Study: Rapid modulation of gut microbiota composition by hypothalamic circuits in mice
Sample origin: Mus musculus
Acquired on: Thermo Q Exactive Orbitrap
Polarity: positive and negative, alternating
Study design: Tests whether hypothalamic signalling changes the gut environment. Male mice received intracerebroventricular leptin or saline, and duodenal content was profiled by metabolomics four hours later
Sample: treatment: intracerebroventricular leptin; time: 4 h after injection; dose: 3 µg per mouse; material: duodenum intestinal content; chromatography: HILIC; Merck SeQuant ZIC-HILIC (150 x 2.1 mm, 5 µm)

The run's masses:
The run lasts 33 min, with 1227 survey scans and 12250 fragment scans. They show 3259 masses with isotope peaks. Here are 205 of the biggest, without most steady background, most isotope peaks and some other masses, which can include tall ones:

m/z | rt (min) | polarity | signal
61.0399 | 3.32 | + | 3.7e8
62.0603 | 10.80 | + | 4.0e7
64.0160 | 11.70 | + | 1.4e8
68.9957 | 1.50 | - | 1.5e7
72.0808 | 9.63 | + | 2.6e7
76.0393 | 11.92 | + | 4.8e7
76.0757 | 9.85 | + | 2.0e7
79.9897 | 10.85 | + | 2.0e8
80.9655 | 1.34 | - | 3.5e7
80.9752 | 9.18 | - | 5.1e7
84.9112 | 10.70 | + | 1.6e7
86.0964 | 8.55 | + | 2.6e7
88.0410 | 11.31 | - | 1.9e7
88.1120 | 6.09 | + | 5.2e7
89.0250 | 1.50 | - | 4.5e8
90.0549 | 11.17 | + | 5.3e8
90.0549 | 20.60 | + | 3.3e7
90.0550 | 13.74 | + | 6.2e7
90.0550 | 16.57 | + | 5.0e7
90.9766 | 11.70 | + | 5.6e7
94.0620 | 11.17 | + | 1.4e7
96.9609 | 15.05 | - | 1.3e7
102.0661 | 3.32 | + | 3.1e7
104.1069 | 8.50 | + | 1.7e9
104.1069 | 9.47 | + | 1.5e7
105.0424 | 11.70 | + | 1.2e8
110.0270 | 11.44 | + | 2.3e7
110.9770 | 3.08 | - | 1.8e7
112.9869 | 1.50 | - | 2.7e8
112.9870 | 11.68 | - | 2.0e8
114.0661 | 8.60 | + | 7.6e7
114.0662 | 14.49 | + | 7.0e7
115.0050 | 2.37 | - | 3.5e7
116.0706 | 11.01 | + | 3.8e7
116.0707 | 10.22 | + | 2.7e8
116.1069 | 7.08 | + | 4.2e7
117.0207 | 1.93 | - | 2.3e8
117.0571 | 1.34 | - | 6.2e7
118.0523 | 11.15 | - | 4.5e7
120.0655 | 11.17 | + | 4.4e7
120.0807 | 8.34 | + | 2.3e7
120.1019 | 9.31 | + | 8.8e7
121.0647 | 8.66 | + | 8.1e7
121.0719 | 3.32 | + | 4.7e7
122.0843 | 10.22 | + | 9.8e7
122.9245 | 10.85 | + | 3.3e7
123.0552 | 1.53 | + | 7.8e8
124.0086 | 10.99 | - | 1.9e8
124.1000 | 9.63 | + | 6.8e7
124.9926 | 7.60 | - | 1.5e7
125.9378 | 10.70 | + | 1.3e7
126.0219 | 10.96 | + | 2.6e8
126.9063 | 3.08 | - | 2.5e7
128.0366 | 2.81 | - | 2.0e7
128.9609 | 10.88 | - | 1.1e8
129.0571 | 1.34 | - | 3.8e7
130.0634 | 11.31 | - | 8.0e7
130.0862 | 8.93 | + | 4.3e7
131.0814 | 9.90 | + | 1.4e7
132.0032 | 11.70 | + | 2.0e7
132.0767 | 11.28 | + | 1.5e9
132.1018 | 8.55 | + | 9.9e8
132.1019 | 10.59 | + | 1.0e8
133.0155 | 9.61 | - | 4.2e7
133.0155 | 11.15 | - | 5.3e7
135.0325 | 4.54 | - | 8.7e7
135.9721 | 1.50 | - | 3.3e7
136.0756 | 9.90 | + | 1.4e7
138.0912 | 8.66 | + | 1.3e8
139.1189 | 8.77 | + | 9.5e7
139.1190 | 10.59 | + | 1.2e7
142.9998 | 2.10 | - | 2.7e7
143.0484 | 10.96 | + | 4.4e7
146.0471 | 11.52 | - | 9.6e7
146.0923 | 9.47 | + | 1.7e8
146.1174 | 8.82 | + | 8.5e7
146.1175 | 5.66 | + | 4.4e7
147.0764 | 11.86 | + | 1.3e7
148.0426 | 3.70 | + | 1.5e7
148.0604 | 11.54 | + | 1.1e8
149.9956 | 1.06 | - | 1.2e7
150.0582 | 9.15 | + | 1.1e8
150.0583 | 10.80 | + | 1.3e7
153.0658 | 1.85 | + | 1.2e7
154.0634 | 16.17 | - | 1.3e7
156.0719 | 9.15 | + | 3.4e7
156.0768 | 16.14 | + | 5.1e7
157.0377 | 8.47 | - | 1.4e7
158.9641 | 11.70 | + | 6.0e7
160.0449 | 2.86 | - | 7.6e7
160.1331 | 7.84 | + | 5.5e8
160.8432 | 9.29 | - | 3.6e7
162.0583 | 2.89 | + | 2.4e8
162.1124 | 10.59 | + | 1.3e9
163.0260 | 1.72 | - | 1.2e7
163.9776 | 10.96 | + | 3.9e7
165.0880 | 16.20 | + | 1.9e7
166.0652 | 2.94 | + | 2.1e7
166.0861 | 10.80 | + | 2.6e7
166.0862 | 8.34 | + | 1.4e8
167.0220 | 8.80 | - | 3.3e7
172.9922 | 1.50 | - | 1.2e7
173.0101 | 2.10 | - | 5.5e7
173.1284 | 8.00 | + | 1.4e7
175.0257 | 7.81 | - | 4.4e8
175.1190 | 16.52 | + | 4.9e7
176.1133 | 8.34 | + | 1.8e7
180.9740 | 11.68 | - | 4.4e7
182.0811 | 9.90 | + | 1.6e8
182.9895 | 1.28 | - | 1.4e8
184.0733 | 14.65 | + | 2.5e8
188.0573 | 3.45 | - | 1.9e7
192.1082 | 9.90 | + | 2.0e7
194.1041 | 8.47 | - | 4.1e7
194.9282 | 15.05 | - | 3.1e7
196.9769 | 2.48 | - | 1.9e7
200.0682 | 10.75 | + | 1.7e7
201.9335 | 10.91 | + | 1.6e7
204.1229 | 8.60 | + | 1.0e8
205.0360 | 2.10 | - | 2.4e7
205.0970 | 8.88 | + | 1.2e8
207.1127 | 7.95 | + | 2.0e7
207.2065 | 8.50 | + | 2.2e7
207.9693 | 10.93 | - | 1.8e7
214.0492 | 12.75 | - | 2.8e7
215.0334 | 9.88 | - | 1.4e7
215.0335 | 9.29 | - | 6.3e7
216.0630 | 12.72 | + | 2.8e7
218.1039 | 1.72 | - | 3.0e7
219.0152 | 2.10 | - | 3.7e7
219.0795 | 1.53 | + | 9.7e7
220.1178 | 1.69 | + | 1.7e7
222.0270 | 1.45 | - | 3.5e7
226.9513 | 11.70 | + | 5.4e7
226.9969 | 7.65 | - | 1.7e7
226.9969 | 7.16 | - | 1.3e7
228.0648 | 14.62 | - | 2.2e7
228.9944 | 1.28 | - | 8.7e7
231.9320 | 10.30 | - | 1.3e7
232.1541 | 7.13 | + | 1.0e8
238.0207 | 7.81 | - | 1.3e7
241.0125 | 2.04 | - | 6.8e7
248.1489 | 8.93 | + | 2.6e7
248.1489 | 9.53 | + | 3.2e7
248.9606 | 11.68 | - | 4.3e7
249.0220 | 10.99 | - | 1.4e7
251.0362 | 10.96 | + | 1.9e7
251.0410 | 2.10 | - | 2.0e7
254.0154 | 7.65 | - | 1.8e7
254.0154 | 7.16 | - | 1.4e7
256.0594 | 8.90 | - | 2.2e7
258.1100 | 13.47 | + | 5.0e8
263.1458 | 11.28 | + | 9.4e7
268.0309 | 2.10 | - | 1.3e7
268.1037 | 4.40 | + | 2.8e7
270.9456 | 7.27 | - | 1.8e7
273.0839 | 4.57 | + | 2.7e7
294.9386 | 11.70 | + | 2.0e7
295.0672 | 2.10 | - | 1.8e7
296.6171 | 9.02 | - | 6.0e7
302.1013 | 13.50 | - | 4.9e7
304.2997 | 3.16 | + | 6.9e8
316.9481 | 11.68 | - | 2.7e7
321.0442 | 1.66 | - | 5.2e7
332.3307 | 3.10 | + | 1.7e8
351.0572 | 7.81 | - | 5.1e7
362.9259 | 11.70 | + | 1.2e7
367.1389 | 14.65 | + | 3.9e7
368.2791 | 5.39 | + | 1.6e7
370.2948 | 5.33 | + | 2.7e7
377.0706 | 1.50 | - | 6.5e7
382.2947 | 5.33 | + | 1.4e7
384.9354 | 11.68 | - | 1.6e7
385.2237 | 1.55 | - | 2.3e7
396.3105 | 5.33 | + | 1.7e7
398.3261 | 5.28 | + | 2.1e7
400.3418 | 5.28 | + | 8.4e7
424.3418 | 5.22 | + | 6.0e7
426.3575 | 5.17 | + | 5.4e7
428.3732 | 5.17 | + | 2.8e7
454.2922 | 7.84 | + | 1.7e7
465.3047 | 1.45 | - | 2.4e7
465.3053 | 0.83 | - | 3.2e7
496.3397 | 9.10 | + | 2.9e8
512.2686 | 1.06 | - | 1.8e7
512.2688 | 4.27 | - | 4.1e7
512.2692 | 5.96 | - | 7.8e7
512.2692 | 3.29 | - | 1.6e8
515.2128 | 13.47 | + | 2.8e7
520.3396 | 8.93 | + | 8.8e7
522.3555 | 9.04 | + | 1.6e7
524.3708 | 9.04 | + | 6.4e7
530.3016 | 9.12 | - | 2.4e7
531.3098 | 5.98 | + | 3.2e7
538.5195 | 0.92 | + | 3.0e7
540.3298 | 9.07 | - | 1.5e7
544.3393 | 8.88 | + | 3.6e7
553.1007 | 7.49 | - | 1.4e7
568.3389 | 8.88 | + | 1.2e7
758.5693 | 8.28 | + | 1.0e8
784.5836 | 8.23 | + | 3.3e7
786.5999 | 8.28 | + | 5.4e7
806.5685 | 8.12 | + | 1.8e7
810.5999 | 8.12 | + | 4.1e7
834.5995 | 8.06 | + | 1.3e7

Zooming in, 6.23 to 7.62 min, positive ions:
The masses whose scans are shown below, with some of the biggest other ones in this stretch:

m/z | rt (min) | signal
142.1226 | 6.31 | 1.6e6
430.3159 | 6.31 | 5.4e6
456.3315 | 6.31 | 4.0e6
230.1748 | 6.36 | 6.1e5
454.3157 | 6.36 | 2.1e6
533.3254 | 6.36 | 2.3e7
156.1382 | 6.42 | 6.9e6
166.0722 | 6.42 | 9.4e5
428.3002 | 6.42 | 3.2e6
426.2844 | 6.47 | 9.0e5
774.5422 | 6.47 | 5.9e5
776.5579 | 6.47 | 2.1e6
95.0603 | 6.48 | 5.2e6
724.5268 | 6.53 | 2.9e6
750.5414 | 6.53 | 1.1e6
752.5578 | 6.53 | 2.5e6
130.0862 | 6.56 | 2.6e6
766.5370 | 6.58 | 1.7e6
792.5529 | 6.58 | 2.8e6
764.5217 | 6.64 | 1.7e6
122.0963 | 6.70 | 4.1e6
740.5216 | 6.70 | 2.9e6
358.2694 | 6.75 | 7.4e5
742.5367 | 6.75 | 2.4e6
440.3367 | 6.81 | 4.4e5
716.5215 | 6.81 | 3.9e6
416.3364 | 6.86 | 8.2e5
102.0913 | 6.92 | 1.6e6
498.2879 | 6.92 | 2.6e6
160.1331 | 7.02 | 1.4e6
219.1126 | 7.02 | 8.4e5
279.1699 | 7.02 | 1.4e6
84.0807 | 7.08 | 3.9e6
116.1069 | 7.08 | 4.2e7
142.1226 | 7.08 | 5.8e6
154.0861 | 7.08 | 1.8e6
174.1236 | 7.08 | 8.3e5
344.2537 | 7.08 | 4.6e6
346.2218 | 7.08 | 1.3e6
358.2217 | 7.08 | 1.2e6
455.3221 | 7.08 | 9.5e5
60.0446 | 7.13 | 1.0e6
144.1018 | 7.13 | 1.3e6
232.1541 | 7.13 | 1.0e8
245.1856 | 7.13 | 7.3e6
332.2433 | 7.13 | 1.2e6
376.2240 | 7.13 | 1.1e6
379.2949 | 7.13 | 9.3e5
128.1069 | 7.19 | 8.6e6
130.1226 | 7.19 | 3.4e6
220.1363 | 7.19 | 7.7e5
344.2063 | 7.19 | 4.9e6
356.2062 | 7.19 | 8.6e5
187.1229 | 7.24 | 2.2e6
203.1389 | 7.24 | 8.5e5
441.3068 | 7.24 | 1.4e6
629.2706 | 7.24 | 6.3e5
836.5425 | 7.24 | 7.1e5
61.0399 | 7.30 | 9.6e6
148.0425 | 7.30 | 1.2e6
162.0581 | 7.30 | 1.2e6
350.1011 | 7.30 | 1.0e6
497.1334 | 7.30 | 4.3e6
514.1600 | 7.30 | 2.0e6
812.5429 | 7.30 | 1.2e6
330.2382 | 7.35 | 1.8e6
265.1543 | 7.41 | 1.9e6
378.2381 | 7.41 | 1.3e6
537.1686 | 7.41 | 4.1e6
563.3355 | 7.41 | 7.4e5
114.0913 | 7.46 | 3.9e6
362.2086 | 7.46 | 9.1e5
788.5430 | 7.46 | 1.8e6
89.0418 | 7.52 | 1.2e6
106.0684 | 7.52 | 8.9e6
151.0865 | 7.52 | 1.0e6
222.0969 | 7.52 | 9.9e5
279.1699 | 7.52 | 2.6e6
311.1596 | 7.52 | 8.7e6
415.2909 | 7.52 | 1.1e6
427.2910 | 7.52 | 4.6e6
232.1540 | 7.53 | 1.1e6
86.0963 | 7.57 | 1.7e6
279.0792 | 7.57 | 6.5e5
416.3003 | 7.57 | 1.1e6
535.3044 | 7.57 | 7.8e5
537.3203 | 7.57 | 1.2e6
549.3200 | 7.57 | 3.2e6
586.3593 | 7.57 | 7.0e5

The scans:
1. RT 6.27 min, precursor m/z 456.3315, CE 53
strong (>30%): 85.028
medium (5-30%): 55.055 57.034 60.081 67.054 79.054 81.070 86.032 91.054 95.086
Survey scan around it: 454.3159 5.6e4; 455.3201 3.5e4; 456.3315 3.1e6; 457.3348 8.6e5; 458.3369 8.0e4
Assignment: acylcarnitine; CAR 18:2;O2; C25H45NO6; [M+H]+. Only the carbons, unsaturation and extra oxygens of the chain are known.
Assigned peaks: 55.055 C4H7+ | 57.034 C3H5O+ | 60.081 C3H10N+ | 67.054 C5H7+ | 79.054 C6H7+ | 81.070 C6H9+ | 85.028 C4H5O2+ | 91.054 C7H7+ | 95.086 C7H11+

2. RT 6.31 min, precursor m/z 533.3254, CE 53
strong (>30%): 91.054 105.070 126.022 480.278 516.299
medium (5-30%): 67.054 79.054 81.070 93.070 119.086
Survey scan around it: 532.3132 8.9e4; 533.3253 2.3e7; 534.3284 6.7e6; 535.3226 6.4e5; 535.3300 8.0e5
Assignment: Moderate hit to Taurocholic acid, CC(CCC(=O)NCCS(=O)(=O)O)C1CCC2C3C(O)CC4CC(O)CCC4(C)C3CC(O)C12C; C26H45NO7S as [M+NH4]+. The formula is firmer than the structure. Class: Lipids and lipid-like molecules / Steroids and steroid derivatives.
Assigned peaks: 67.054 C5H7+ | 79.054 C6H7+ | 81.070 C6H9+ | 91.054 C7H7+ | 93.070 C7H9+ | 105.070 C8H9+ | 119.086 C9H11+ | 126.022 C2H8NO3S+ | 480.278 C26H42NO5S+

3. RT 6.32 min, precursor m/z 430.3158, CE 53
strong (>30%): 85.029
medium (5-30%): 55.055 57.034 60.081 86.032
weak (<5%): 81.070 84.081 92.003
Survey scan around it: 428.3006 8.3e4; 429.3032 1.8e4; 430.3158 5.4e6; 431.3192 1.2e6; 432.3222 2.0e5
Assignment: Lipid: CAR 16:1;O2 (C23H43NO6, [M+H]+).
Assigned peaks: 55.055 C4H7+ | 57.034 C3H5O+ | 60.081 C3H10N+ | 81.070 C6H9+ | 84.081 C5H10N+ | 85.029 C4H5O2+

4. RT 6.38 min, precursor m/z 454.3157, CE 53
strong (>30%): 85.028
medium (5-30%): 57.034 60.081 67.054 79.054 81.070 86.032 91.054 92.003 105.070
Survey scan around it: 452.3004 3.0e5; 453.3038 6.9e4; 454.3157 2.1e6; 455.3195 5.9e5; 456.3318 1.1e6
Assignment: [M+H]+ of CAR 18:3;O2, C25H43NO6 (rule-based lipid annotation). Only the carbons, unsaturation and extra oxygens of the chain are known.
Assigned peaks: 57.034 C3H5O+ | 60.081 C3H10N+ | 67.054 C5H7+ | 79.054 C6H7+ | 81.070 C6H9+ | 85.028 C4H5O2+ | 91.054 C7H7+ | 105.070 C8H9+

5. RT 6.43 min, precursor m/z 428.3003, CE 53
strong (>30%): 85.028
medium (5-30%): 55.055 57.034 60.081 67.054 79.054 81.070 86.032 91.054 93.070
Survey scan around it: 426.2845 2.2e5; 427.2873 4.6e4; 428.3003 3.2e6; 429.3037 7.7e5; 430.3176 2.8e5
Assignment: CAR 16:2;O2, C23H41NO6, [M+H]+; acylcarnitine by its class-specific fragments.
Assigned peaks: 55.055 C4H7+ | 57.034 C3H5O+ | 60.081 C3H10N+ | 67.054 C5H7+ | 79.054 C6H7+ | 81.070 C6H9+ | 85.028 C4H5O2+ | 91.054 C7H7+ | 93.070 C7H9+

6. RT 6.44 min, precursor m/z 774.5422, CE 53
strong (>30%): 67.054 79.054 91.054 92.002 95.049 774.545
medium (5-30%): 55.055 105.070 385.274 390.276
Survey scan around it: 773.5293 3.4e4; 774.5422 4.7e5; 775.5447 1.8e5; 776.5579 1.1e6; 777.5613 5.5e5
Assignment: Likely the lipid PE O-38:5 (C43H78NO7P, [M+Na]+). This ion alone may not settle the call.
Assigned peaks: 55.055 C4H7+ | 67.054 C5H7+ | 79.054 C6H7+ | 91.054 C7H7+ | 95.049 C6H7O+ | 105.070 C8H9+ | 385.274 C25H37O3+ | 774.545 C43H78NNaO7P+ precursor

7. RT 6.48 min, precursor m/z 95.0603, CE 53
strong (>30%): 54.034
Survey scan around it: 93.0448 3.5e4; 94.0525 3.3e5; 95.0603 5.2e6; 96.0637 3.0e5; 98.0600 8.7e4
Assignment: Composition C5H7N2+; not identified further.
Assigned peaks: 54.034 C3H4N+

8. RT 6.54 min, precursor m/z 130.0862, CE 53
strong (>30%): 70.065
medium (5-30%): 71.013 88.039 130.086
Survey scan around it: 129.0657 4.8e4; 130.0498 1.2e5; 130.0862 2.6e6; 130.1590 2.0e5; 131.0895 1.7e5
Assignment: Ion C6H12NO2+, likely [M+H]+ of C6H11NO2; structure open.
Assigned peaks: 70.065 C4H8N+ | 71.013 C3H3O2+ | 88.039 C3H6NO2+ | 130.086 C6H12NO2+ precursor
Ranked candidates for C6H11NO2 [M+H]+: 3-iminohexanoic acid, CCCC(=N)CC(=O)O 0.05 | O=C(O)CC1CCCN1 0.05 | none of these 0.90

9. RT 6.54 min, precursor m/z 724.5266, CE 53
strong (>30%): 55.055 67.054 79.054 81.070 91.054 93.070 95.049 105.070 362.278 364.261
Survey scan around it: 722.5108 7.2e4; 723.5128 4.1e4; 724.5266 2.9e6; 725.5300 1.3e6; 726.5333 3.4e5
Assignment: Composition C41H75NO7P+; not identified further. Likely class: Glycerophospholipids.
Assigned peaks: 55.055 C4H7+ | 67.054 C5H7+ | 79.054 C6H7+ | 81.070 C6H9+ | 91.054 C7H7+ | 93.070 C7H9+ | 95.049 C6H7O+ | 105.070 C8H9+ | 364.261 C18H39NO4P+

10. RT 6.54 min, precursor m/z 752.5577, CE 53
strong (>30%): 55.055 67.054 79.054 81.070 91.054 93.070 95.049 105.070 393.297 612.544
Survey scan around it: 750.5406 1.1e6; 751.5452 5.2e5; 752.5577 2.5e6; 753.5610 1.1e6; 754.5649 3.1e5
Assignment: Elutes with scan 6, and the two masses fit one molecule, C43H78NO7P, as [M+Na]+ there and [M+H]+ here. The ion is then C43H79NO7P+.
Assigned peaks: 55.055 C4H7+ | 67.054 C5H7+ | 79.054 C6H7+ | 81.070 C6H9+ | 91.054 C7H7+ | 93.070 C7H9+ | 95.049 C6H7O+ | 105.070 C8H9+

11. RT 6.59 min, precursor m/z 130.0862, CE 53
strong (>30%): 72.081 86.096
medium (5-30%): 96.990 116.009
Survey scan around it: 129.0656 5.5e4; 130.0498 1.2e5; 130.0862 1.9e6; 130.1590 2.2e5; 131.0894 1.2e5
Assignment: Composition C6H12NO2+; not identified further.
Assigned peaks: 72.081 C4H10N+ | 86.096 C5H12N+

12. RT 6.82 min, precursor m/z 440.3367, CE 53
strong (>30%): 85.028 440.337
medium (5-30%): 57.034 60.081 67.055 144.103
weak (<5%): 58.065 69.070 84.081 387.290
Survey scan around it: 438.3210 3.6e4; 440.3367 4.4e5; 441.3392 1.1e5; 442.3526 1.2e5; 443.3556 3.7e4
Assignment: Level 3: CAR 18:2;O | C25H45NO5 | [M+H]+.
Assigned peaks: 57.034 C3H5O+ | 58.065 C3H8N+ | 60.081 C3H10N+ | 67.055 C5H7+ | 69.070 C5H9+ | 84.081 C5H10N+ | 85.028 C4H5O2+ | 144.103 C7H14NO2+ | 387.290 C25H39O3+ | 440.337 C25H46NO5+ precursor

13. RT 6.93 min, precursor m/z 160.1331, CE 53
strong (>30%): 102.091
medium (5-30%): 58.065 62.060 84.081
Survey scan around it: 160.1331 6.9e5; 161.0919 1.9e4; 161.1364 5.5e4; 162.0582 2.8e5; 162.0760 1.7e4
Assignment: Composition C8H18NO2+; not identified further.
Assigned peaks: 58.065 C3H8N+ | 62.060 C2H8NO+ | 84.081 C5H10N+ | 102.091 C5H12NO+

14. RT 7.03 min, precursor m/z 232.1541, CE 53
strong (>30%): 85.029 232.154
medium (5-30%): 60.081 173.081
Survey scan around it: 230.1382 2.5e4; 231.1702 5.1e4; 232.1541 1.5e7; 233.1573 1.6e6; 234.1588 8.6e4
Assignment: C11H22NO4, seen as [M]+: CAR 4:0.
Assigned peaks: 60.081 C3H10N+ | 85.029 C4H5O2+ | 173.081 C8H13O4+ | 232.154 C11H22NO4+ precursor

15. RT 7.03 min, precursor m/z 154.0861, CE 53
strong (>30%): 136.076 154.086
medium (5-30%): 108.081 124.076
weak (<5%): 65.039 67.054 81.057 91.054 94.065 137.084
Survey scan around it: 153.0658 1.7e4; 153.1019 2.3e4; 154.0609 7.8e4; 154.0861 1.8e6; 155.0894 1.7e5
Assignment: Level 3: related to the [M+H]+ ion of 4-Aminophenylacetic acid, Nc1ccc(CC(=O)O)cc1, with +H2 (+2.0157 Da). (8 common, 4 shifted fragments) So [M+H]+ of C8H11NO2. The scaffold is a hypothesis.
Assigned peaks: 65.039 C5H5+ | 67.054 C5H7+ | 94.065 C6H8N+ | 108.081 C7H10N+ | 124.076 C7H10NO+ | 136.076 C8H10NO+ | 154.086 C8H12NO2+ precursor

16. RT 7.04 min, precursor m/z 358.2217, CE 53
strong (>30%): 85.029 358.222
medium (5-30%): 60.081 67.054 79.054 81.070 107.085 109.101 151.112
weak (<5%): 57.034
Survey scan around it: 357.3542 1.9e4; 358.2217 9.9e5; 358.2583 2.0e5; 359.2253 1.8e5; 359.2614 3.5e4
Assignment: Level 3: CAR 11:2;O2 | C18H31NO6 | [M+H]+.
Assigned peaks: 57.034 C3H5O+ | 60.081 C3H10N+ | 67.054 C5H7+ | 79.054 C6H7+ | 81.070 C6H9+ | 85.029 C4H5O2+ | 107.085 C8H11+ | 109.101 C8H13+ | 151.112 C10H15O+ | 358.222 C18H32NO6+ precursor

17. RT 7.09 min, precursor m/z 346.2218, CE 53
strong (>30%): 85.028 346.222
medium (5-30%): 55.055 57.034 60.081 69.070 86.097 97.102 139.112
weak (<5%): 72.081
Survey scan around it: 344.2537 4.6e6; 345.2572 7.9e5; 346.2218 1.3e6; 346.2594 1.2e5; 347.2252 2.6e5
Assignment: acylcarnitine; CAR 10:1;O2; C17H31NO6; [M+H]+.
Assigned peaks: 55.055 C4H7+ | 57.034 C3H5O+ | 60.081 C3H10N+ | 69.070 C5H9+ | 72.081 C4H10N+ | 85.028 C4H5O2+ | 86.097 C5H12N+ | 97.102 C7H13+ | 139.112 C9H15O+ | 346.222 C17H32NO6+ precursor

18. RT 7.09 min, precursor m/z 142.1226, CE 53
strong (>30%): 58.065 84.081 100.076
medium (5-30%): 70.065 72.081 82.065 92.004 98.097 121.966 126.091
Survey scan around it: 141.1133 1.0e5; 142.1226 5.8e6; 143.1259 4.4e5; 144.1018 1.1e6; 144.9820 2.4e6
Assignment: Composition C8H16NO+; not identified further.
Assigned peaks: 58.065 C3H8N+ | 70.065 C4H8N+ | 72.081 C4H10N+ | 82.065 C5H8N+ | 84.081 C5H10N+ | 98.097 C6H12N+ | 100.076 C5H10NO+ | 126.091 C7H12NO+

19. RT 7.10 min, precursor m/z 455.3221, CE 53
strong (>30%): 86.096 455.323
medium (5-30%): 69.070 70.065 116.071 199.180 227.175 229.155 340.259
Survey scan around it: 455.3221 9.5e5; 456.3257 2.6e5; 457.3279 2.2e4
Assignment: Ion C23H43N4O5+, likely [M+H]+ of C23H42N4O5; structure open. Likely class: Polypeptides.
Assigned peaks: 69.070 C5H9+ | 70.065 C4H8N+ | 86.096 C5H12N+ | 116.071 C5H10NO2+ | 199.180 C11H23N2O+ | 227.175 C12H23N2O2+ | 229.155 C11H21N2O3+ | 455.323 C23H43N4O5+ precursor

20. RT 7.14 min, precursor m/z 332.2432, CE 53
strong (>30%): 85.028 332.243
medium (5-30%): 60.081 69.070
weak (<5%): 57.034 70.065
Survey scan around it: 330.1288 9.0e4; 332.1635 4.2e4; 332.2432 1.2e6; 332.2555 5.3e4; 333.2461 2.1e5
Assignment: Fragments are those of a acylcarnitine. Mass fits CAR 10:0;O, C17H33NO5, as [M+H]+.
Assigned peaks: 57.034 C3H5O+ | 60.081 C3H10N+ | 69.070 C5H9+ | 70.065 C4H8N+ | 85.028 C4H5O2+ | 332.243 C17H34NO5+ precursor

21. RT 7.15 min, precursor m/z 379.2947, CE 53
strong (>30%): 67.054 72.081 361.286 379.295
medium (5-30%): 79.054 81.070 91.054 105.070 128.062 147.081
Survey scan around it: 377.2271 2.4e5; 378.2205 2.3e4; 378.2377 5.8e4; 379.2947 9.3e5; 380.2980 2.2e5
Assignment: Formula C22H38N2O3 ([M+H]+), rings plus double bonds: 5. No structure assigned.
Assigned peaks: 67.054 C5H7+ | 72.081 C4H10N+ | 79.054 C6H7+ | 81.070 C6H9+ | 91.054 C7H7+ | 105.070 C8H9+ | 128.062 C10H8+• | 147.081 C10H11O+ | 361.286 C22H37N2O2+ | 379.295 C22H39N2O3+ precursor

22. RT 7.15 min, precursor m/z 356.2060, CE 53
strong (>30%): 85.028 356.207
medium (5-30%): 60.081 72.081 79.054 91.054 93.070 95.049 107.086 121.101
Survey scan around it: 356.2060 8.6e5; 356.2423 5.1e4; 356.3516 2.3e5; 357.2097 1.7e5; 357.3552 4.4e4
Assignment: [M+H]+ of CAR 11:3;O2, C18H29NO6 (rule-based lipid annotation).
Assigned peaks: 60.081 C3H10N+ | 72.081 C4H10N+ | 79.054 C6H7+ | 85.028 C4H5O2+ | 91.054 C7H7+ | 93.070 C7H9+ | 95.049 C6H7O+ | 107.086 C8H11+ | 121.101 C9H13+ | 356.207 C18H30NO6+ precursor

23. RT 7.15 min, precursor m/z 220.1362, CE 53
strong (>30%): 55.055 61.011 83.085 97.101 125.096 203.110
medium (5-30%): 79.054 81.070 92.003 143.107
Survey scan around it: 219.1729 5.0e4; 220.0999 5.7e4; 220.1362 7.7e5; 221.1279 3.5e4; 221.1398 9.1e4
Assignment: Composition C10H22NO2S+; not identified further. Likely class: Lactones.
Assigned peaks: 55.055 C4H7+ | 61.011 C2H5S+ | 79.054 C6H7+ | 81.070 C6H9+ | 83.085 C6H11+ | 97.101 C7H13+ | 125.096 C8H13O+ | 143.107 C8H15O2+ | 203.110 C10H19O2S+

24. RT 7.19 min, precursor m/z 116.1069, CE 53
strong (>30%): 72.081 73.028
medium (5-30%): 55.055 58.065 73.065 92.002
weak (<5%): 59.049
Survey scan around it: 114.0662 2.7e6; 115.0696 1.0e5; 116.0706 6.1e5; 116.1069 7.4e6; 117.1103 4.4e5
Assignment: Composition C6H14NO+; not identified further.
Assigned peaks: 55.055 C4H7+ | 58.065 C3H8N+ | 59.049 C3H7O+ | 72.081 C4H10N+ | 73.065 C4H9O+

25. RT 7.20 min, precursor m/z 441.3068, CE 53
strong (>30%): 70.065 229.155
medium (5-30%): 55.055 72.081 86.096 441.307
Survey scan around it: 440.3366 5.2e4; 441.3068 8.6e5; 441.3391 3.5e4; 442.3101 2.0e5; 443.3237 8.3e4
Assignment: Ion C22H41N4O5+, likely [M+H]+ of C22H40N4O5; structure open.
Assigned peaks: 55.055 C4H7+ | 70.065 C4H8N+ | 72.081 C4H10N+ | 86.096 C5H12N+ | 229.155 C11H21N2O3+ | 441.307 C22H41N4O5+ precursor
Ranked candidates for C22H40N4O5 [M+H]+: CCC(C)C(N)C(=O)NC(C(=O)N1CCCC1C(=O)NC(C(=O)O)C(C)CC)C(C)C (in silico) 0.13 | none of these 0.87

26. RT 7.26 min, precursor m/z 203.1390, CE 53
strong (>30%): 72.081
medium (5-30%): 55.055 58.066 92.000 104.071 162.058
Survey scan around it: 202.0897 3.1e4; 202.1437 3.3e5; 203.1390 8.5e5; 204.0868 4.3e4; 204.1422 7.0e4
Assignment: Composition C9H19N2O3+; not identified further.
Assigned peaks: 55.055 C4H7+ | 58.066 C3H8N+ | 72.081 C4H10N+ | 104.071 C4H10NO2+

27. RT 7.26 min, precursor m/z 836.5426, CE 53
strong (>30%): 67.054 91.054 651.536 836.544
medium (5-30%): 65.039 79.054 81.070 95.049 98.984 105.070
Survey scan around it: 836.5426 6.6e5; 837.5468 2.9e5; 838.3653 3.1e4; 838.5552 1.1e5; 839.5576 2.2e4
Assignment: Lipid: PS 40:6 (C46H78NO10P, [M+H]+).
Assigned peaks: 65.039 C5H5+ | 67.054 C5H7+ | 79.054 C6H7+ | 81.070 C6H9+ | 91.054 C7H7+ | 95.049 C6H7O+ | 98.984 H4O4P+ | 105.070 C8H9+ | 651.536 C43H71O4+ | 836.544 C46H79NO10P+ precursor

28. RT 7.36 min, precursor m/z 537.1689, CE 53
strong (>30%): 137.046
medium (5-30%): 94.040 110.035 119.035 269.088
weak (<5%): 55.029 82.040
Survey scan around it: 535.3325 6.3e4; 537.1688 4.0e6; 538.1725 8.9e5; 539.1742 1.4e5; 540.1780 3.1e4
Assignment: Composition C20H25N8O10+; not identified further. Likely class: Purine nucleosides.
Assigned peaks: 55.029 C2H3N2+ | 82.040 C3H4N3+ | 94.040 C4H4N3+ | 110.035 C4H4N3O+ | 119.035 C5H3N4+ | 137.046 C5H5N4O+ | 269.088 C10H13N4O5+

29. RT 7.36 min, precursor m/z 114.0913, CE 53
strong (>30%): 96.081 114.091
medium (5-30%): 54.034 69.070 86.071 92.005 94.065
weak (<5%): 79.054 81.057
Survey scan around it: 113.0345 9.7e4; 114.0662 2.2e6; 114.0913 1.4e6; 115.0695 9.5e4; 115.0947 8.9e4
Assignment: Ion C6H12NO+, likely [M+H]+ of C6H11NO; structure open.
Assigned peaks: 54.034 C3H4N+ | 69.070 C5H9+ | 79.054 C6H7+ | 96.081 C6H10N+ | 114.091 C6H12NO+ precursor
Ranked candidates for C6H11NO [M+H]+: 2-Acetylpyrrolidine, CC(=O)C1CCCN1 0.22 | 2-[[(1E)-buta-1,3-dienyl]amino]ethanol, C=CC=CNCCO 0.08 | none of these 0.70

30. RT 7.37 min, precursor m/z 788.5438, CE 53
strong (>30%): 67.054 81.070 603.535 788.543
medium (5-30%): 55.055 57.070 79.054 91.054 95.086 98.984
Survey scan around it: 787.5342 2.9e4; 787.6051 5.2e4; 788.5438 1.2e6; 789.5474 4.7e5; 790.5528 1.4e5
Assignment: PS 36:2, C42H78NO10P, [M+H]+; phosphatidylserine by its class-specific fragments.
Assigned peaks: 55.055 C4H7+ | 57.070 C4H9+ | 67.054 C5H7+ | 79.054 C6H7+ | 81.070 C6H9+ | 91.054 C7H7+ | 95.086 C7H11+ | 98.984 H4O4P+ | 603.535 C39H71O4+ | 788.543 C42H79NO10P+ precursor

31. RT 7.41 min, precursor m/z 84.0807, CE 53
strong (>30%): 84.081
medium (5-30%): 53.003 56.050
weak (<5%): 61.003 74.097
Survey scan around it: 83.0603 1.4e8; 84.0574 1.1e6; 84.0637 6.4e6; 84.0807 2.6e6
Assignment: Composition C5H10N+; not identified further.
Assigned peaks: 56.050 C3H6N+ | 84.081 C5H10N+ precursor
Ranked candidates for C5H11NO [M+H-H2O]+: N-Butylformamide, CCCCNC=O 0.28 | Isovaleramide, CC(C)CC(N)=O 0.10 | N-Isobutylformamide, CC(C)CNC=O 0.06 | N-propylacetamide, CCCNC(C)=O 0.05 | Pentanamide, CCCCC(N)=O 0.05 | none of these 0.46

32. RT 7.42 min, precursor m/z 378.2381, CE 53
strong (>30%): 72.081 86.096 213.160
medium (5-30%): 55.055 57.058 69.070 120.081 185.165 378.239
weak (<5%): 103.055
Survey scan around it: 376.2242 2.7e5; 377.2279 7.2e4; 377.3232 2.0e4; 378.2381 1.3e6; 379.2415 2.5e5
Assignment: Ion C20H32N3O4+, likely [M+H]+ of C20H31N3O4; structure open. Likely class: Polypeptides.
Assigned peaks: 55.055 C4H7+ | 69.070 C5H9+ | 72.081 C4H10N+ | 86.096 C5H12N+ | 103.055 C8H7+ | 120.081 C8H10N+ | 185.165 C10H21N2O+ | 213.160 C11H21N2O2+ | 378.239 C20H32N3O4+ precursor
Ranked candidates for C20H31N3O4 [M+H]+: Ile-Val-Phe, CCC(C)C(N)C(=O)NC(C(=O)NC(Cc1ccccc1)C(=O)O)C(C)C 0.44 | Leu-Val-Phe, CC(C)CC(N)C(=O)NC(C(=O)NC(Cc1ccccc1)C(=O)O)C(C)C 0.04 | Val-Ile-Phe, CCC(C)C(NC(=O)C(N)C(C)C)C(=O)NC(Cc1ccccc1)C(=O)O 0.03 | none of these 0.49

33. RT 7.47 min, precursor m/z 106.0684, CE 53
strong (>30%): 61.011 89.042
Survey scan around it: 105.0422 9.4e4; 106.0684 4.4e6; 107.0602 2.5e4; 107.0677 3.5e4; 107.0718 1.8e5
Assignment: Composition C4H12NS+; not identified further. Likely class: Thioethers.
Assigned peaks: 61.011 C2H5S+ | 89.042 C4H9S+

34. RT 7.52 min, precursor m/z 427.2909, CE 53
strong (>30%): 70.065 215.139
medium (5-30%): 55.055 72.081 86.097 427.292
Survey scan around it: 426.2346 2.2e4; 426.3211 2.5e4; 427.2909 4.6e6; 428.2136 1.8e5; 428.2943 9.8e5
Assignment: Ion C21H39N4O5+, likely [M+H]+ of C21H38N4O5; structure open. Likely class: Polypeptides.
Assigned peaks: 55.055 C4H7+ | 70.065 C4H8N+ | 72.081 C4H10N+ | 86.097 C5H12N+ | 215.139 C10H19N2O3+ | 427.292 C21H39N4O5+ precursor
Ranked candidates for C21H38N4O5 [M+H]+: CC(C)CC(NC(=O)C(N)C(C)C)C(=O)N1CCCC1C(=O)NC(C(=O)O)C(C)C 0.15 | CCC(C)C(NC(=O)C(N)C(C)C)C(=O)N1CCCC1C(=O)NC(C(=O)O)C(C)C (in silico) 0.07 | none of these 0.78

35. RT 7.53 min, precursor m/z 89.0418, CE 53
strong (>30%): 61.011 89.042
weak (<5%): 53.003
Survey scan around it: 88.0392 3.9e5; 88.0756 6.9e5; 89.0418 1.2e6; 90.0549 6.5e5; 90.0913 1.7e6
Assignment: Appears at about the same time as scan 33, whose fragments include this mass, so it may be a piece formed before the scan. Without that clue: Composition C4H9S+; not identified further.
Assigned peaks: 61.011 C2H5S+ | 89.042 C4H9S+ precursor

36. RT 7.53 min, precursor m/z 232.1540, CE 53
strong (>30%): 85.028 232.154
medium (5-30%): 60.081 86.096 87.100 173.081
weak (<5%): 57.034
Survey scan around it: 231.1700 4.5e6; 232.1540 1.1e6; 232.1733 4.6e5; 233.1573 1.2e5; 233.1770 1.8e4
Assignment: Lipid CAR 4:0 (C11H22NO4, [M]+), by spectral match.
Assigned peaks: 57.034 C3H5O+ | 60.081 C3H10N+ | 85.028 C4H5O2+ | 173.081 C8H13O4+ | 232.154 C11H22NO4+ precursor

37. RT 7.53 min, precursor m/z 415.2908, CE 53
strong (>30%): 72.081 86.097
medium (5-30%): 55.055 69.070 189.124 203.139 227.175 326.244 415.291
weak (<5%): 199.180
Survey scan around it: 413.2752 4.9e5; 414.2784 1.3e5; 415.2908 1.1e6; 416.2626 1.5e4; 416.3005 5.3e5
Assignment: Ion C20H39N4O5+, likely [M+H]+ of C20H38N4O5; structure open.
Assigned peaks: 55.055 C4H7+ | 69.070 C5H9+ | 72.081 C4H10N+ | 86.097 C5H12N+ | 189.124 C8H17N2O3+ | 199.180 C11H23N2O+ | 203.139 C9H19N2O3+ | 227.175 C12H23N2O2+ | 326.244 C17H32N3O3+ | 415.291 C20H39N4O5+ precursor

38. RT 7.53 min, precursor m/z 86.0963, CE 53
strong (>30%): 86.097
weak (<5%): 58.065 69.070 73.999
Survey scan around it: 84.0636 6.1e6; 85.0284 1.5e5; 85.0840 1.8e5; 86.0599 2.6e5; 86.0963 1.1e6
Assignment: Composition C5H12N+; not identified further. May be an in-source fragment.
Assigned peaks: 58.065 C3H8N+ | 69.070 C5H9+ | 86.097 C5H12N+ precursor

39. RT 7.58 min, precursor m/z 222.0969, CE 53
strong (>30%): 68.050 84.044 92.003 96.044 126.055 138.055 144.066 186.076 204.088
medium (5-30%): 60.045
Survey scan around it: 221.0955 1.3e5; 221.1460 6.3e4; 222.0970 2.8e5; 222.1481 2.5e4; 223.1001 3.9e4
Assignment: C8H15NO6, [M+H]+: N-acetylglucosamine or an isomer (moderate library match). OCC1OC(O)C(NC(C)=O)C(O)C1O Ambiguous: N-Acetyl-D-Mannosamine (CC(=O)NC(C=O)C(O)C(O)C(O)CO) fits too. Class: Organooxygen compounds.
Assigned peaks: 60.045 C2H6NO+ | 68.050 C4H6N+ | 84.044 C4H6NO+ | 96.044 C5H6NO+ | 126.055 C6H8NO2+ | 138.055 C7H8NO2+ | 144.066 C6H10NO3+ | 186.076 C8H12NO4+

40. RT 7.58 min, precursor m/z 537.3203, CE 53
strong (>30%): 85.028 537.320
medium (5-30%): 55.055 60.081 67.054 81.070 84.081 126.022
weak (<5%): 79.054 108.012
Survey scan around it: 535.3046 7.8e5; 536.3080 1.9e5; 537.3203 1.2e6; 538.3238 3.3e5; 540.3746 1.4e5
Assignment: Composition C25H49N2O8S+; not identified further. Likely class: Fatty Acyls.
Assigned peaks: 55.055 C4H7+ | 60.081 C3H10N+ | 67.054 C5H7+ | 79.054 C6H7+ | 81.070 C6H9+ | 84.081 C5H10N+ | 85.028 C4H5O2+ | 108.012 C2H6NO2S+ | 126.022 C2H8NO3S+ | 537.320 C25H49N2O8S+ precursor

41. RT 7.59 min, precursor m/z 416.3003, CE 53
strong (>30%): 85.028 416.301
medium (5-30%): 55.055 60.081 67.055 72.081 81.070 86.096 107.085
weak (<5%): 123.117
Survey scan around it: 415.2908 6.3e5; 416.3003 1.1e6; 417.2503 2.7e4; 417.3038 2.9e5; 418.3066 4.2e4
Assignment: Lipid: CAR 15:1;O2 (C22H41NO6, [M+H]+).
Assigned peaks: 55.055 C4H7+ | 60.081 C3H10N+ | 67.055 C5H7+ | 72.081 C4H10N+ | 81.070 C6H9+ | 85.028 C4H5O2+ | 86.096 C5H12N+ | 107.085 C8H11+ | 123.117 C9H15+ | 416.301 C22H42NO6+ precursor

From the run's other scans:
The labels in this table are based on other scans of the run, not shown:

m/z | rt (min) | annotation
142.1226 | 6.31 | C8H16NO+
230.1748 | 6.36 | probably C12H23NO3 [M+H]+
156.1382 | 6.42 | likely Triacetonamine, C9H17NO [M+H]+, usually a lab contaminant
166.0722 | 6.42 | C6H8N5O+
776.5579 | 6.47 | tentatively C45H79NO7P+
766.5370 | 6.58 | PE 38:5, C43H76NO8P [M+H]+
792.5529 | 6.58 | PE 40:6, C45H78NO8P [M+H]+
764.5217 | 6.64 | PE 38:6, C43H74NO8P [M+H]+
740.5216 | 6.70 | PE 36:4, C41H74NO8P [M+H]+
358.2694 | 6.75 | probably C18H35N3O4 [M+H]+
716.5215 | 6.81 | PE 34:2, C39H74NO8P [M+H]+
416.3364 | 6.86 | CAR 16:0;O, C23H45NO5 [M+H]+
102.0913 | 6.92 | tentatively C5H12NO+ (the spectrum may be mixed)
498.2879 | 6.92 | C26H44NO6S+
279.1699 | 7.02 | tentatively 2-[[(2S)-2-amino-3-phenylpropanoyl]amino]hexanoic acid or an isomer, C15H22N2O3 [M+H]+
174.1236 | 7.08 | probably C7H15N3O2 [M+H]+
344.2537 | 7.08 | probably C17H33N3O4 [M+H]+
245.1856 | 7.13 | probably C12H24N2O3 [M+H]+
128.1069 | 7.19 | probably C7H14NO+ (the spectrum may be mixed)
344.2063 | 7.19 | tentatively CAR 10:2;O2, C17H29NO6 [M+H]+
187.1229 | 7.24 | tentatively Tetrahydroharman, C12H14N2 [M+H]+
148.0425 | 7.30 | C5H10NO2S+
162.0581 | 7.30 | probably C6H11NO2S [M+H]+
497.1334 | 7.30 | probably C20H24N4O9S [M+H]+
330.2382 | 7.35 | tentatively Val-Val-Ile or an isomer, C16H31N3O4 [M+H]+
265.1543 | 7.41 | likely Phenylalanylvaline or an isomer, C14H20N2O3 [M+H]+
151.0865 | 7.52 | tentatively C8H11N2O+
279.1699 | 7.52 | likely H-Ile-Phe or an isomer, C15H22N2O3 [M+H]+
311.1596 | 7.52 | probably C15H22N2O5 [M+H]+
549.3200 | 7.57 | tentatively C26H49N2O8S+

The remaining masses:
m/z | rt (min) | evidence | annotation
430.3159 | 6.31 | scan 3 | CAR 16:1;O2, C23H43NO6 [M+H]+
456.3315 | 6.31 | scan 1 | CAR 18:2;O2, C25H45NO6 [M+H]+
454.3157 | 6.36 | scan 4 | CAR 18:3;O2, C25H43NO6 [M+H]+
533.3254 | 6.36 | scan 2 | tentatively Taurocholic acid or an isomer, C26H45NO7S [M+NH4]+
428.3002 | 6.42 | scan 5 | CAR 16:2;O2, C23H41NO6 [M+H]+
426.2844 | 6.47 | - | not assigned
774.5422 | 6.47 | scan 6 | likely PE O-38:5, C43H78NO7P [M+Na]+
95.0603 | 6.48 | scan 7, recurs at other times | C5H7N2+ (perhaps background, or a peak's tail)
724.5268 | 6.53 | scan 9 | C41H75NO7P+
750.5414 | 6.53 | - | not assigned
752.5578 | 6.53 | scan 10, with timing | probably [M+H]+ of the molecule that gives 774.5422 (likely PE O-38:5)
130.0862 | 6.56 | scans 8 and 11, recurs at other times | probably C6H11NO2 [M+H]+ (perhaps background, or a peak's tail)
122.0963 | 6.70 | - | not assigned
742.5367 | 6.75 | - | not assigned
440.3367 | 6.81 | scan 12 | CAR 18:2;O, C25H45NO5 [M+H]+
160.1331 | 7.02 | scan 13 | C8H18NO2+
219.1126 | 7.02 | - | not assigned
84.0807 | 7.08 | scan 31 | C5H10N+
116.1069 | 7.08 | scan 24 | C6H14NO+
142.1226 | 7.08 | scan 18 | C8H16NO+
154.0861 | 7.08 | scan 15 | probably C8H11NO2 [M+H]+
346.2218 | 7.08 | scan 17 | CAR 10:1;O2, C17H31NO6 [M+H]+
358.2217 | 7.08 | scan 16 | CAR 11:2;O2, C18H31NO6 [M+H]+
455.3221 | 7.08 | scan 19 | probably C23H42N4O5 [M+H]+
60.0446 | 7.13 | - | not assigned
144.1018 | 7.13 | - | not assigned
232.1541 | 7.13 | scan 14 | putatively CAR 4:0, C11H22NO4 [M]+
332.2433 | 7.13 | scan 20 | CAR 10:0;O, C17H33NO5 [M+H]+
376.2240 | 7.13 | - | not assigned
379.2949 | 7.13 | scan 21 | probably C22H38N2O3 [M+H]+
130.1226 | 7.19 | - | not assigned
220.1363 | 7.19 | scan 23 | C10H22NO2S+
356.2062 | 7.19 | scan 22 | CAR 11:3;O2, C18H29NO6 [M+H]+
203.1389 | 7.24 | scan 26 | C9H19N2O3+
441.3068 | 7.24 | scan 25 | probably C22H40N4O5 [M+H]+
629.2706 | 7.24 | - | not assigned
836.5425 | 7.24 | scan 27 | PS 40:6, C46H78NO10P [M+H]+
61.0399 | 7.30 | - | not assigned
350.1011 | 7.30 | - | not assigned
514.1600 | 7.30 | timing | probably [M+NH4]+ of the molecule that gives 497.1334 (C20H24N4O9S)
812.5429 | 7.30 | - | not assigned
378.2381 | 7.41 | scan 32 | probably C20H31N3O4 [M+H]+
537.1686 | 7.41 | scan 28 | C20H25N8O10+
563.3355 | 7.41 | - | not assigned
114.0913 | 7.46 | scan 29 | probably C6H11NO [M+H]+
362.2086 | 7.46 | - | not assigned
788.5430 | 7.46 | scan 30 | PS 36:2, C42H78NO10P [M+H]+
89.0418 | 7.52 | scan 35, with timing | C4H9S+, probably an in-source fragment of the molecule that gives 106.0684 (C4H12NS+)
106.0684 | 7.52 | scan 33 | C4H12NS+
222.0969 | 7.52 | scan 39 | tentatively N-acetylglucosamine or an isomer, C8H15NO6 [M+H]+
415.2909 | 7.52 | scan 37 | probably C20H38N4O5 [M+H]+
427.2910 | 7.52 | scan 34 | probably C21H38N4O5 [M+H]+
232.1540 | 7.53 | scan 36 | putatively CAR 4:0, C11H22NO4 [M]+
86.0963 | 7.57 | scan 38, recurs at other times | C5H12N+ (perhaps background, or a peak's tail)
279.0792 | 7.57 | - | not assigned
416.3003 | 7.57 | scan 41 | CAR 15:1;O2, C22H41NO6 [M+H]+
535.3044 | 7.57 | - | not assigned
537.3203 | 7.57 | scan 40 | C25H49N2O8S+
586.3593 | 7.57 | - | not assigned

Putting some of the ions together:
- At 6.47 min, 2 masses probably come from one molecule, likely PE O-38:5 (C43H78NO7P): 774.5422 [M+Na]+ and 752.5578 [M+H]+.
- At 7.30 min, 2 masses probably come from one molecule, C20H24N4O9S: 497.1334 [M+H]+ and 514.1600 [M+NH4]+.